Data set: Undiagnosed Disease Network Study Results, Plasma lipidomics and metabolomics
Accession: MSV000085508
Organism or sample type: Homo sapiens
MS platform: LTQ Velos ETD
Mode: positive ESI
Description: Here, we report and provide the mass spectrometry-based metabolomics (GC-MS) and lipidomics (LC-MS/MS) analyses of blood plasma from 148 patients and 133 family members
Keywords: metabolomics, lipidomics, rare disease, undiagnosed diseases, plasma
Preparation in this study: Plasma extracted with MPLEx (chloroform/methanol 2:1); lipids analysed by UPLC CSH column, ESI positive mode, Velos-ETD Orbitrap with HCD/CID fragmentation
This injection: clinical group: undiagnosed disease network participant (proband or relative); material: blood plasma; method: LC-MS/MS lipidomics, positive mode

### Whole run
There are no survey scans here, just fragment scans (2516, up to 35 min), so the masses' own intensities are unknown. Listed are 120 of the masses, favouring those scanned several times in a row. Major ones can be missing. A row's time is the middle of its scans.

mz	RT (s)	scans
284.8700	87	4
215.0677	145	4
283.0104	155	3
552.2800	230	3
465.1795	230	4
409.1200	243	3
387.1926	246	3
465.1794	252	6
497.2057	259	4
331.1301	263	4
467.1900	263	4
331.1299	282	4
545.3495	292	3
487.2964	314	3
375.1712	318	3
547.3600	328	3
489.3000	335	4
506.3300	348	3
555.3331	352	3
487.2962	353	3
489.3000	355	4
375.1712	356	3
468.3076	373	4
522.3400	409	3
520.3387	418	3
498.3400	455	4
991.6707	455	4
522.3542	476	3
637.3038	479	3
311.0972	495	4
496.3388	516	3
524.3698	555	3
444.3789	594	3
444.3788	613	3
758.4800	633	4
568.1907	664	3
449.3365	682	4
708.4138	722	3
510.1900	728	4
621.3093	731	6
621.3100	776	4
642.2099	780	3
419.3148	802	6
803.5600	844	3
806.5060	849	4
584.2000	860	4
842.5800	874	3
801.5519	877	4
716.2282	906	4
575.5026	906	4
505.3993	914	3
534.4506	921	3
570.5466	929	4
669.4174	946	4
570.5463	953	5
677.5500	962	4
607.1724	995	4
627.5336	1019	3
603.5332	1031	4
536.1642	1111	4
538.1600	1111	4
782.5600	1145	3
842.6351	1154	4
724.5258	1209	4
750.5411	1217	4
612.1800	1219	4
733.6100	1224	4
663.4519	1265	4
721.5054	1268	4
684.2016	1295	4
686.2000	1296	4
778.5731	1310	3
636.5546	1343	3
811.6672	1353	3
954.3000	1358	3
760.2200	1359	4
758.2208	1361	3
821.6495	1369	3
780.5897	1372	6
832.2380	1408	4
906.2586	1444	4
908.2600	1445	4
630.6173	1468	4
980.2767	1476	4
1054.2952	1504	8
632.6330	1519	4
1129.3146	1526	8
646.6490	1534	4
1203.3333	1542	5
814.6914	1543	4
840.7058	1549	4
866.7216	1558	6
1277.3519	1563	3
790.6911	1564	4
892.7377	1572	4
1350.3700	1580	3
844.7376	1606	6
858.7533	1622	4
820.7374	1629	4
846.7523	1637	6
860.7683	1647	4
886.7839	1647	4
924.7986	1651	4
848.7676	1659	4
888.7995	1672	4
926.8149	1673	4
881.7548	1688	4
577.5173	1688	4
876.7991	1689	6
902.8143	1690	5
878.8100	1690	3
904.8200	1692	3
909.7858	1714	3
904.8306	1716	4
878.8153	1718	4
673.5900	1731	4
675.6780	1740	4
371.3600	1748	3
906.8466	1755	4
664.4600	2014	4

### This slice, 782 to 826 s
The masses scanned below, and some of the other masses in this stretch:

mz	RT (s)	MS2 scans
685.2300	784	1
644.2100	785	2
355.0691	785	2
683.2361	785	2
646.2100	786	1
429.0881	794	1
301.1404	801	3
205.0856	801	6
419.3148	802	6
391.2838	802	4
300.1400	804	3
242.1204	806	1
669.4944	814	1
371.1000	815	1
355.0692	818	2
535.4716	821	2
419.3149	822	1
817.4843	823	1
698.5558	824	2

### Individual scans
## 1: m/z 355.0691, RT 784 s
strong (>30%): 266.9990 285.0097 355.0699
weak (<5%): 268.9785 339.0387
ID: Reads as siloxane background ion. Estimated probability 0.95.

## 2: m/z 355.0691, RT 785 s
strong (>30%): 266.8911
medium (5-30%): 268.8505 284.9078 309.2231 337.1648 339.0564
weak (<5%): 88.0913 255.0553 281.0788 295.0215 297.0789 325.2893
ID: Reads as siloxane background ion. A better scan would help confirm this. Estimated probability 0.93.

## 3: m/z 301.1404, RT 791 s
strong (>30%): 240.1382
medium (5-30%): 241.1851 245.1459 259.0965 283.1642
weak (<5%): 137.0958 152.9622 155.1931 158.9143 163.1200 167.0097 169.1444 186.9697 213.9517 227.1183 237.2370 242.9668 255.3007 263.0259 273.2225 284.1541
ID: Best ion formula, uncertain: C16H22NaO4+. This ion alone may not settle the call.

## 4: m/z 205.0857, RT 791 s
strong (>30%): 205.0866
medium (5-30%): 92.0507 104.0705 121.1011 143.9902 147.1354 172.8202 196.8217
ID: Best ion formula, uncertain: C12H13O3+. A better scan would help confirm this.

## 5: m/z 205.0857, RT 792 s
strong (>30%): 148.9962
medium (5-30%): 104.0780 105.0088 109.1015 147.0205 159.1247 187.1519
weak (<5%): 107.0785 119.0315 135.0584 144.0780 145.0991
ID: Best ion formula, uncertain: C12H13O3+. A better scan would help confirm this. Much of the strong signal is not assigned to this ion.

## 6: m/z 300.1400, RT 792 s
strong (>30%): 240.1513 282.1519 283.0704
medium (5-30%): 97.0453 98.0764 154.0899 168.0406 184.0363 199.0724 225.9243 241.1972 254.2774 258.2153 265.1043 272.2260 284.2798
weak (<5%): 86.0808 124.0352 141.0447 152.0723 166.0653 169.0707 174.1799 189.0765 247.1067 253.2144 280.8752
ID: Precursor loses H2O + NH3 to 265.1043.

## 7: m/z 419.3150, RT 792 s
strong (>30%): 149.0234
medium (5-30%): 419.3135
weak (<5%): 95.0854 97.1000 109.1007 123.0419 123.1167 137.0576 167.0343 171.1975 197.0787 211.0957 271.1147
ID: [M+H]+ of C26H42O4; a weak lead is Diisononyl phthalate, CC(C)CCCCCCOC(=O)c1ccccc1C(=O)OCCCCCCC(C)C or something close to it. Estimated probability 0.61.
Peak formulas, by exact mass:
- m/z 419.3135 C26H43O4+ precursor
- m/z 149.0234 C8H5O3+
- m/z 109.1007 C8H13+

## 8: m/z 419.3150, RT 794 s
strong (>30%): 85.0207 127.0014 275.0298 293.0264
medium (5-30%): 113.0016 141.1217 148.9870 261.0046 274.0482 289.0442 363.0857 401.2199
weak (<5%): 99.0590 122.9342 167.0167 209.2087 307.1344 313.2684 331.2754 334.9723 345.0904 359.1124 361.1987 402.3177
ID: The ion is C26H43O4+. A better scan would help confirm this. Much of the strong signal is not assigned to this ion.

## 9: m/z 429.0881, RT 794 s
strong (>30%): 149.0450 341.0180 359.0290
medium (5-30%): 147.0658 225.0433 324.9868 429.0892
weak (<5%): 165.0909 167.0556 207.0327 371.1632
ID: Reads as siloxane background ion. Estimated probability 0.95.

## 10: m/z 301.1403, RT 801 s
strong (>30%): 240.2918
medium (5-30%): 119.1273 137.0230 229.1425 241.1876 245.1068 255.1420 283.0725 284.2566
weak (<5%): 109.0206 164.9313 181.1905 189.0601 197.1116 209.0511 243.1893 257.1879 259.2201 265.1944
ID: The ion is C16H22NaO4+. This ion alone may not settle the call.

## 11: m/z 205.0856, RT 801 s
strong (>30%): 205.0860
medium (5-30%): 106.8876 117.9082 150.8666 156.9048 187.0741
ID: Best ion formula, uncertain: C12H13O3+.

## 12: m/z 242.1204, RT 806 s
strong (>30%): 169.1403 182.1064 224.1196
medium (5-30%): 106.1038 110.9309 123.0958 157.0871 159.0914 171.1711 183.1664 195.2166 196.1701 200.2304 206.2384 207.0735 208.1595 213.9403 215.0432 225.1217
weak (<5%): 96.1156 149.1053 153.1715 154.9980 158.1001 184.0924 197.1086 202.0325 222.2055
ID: Best ion formula, uncertain: C12H20NO2S+. A better scan would help confirm this. Much of the strong signal is not assigned to this ion.

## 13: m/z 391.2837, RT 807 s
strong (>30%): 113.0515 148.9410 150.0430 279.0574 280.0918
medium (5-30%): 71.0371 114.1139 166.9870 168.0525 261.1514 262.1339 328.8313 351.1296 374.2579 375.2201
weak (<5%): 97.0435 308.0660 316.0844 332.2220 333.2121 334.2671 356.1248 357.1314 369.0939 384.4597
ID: The ion is C24H39O4+. A better scan would help confirm this. Much of the strong signal is not assigned to this ion.

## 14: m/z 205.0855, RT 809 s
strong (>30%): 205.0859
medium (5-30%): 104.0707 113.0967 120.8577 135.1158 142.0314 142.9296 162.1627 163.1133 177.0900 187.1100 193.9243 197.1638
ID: Best ion formula, uncertain: C12H13O3+.

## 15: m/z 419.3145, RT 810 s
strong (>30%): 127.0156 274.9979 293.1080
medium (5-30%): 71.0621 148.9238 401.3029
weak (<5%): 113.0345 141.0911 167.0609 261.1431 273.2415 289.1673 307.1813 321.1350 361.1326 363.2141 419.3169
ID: Best ion formula, uncertain: C26H43O4+. Much of the strong signal is not assigned to this ion.

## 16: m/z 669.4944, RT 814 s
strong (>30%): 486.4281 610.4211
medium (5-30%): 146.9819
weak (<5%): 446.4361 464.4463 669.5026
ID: Tentatively the lipid SM 30:1;O2 (C35H71N2O6P, [M+Na]+). Estimated probability 0.54.
Peak formulas, by exact mass:
- m/z 610.4211 C32H62NNaO6P+
- m/z 486.4281 C30H57NNaO2+
- m/z 146.9819 C2H5NaO4P+

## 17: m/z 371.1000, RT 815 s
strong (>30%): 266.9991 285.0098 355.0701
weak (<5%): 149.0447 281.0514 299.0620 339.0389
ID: Reads as siloxane background ion. A better scan would help confirm this. Estimated probability 0.92.

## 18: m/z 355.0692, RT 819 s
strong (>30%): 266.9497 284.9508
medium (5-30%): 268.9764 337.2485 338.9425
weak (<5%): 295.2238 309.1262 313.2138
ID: Reads as inorganic or metal-containing ion. A better scan would help confirm this. Estimated probability 0.78.

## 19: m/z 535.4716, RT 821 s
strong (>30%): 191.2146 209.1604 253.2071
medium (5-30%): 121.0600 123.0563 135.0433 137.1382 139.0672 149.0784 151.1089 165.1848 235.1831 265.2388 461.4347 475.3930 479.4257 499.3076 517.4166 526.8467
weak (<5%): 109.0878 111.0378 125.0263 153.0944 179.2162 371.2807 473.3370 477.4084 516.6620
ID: The ion is C34H63O4+. A better scan would help confirm this. Much of the strong signal is not assigned to this ion.

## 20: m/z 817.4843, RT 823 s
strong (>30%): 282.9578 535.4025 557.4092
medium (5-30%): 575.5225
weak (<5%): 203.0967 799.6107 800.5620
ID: Best ion formula, uncertain: C40H75NaO13P+. A better scan would help confirm this.

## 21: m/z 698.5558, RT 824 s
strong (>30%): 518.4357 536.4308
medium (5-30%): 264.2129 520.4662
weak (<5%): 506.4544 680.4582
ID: The ion is C40H76NO8+. A better scan would help confirm this.

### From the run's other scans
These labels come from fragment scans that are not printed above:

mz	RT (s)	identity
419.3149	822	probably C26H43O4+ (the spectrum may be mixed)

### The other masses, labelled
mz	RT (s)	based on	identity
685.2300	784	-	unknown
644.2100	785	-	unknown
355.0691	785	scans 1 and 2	probably a siloxane background ion
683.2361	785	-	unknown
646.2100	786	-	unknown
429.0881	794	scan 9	probably a siloxane background ion
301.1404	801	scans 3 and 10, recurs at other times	tentatively C16H22NaO4+ (perhaps background, or a peak's tail)
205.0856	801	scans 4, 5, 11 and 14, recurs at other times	tentatively C12H13O3+ (perhaps background, or a peak's tail)
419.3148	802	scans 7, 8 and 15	tentatively Diisononyl phthalate or an isomer, C26H42O4 [M+H]+, usually a lab contaminant
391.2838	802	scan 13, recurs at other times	probably C24H39O4+ (the spectrum may be mixed) (perhaps background, or a peak's tail)
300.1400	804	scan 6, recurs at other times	unknown (perhaps background, or a peak's tail)
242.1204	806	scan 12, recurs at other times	tentatively C12H20NO2S+ (the spectrum may be mixed) (perhaps background, or a peak's tail)
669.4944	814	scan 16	tentatively SM 30:1;O2, C35H71N2O6P [M+Na]+
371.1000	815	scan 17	probably a siloxane background ion
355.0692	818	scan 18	probably an inorganic or metal-containing ion
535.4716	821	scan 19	probably C34H63O4+ (the spectrum may be mixed)
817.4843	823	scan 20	tentatively C40H75NaO13P+
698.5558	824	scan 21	probably C40H76NO8+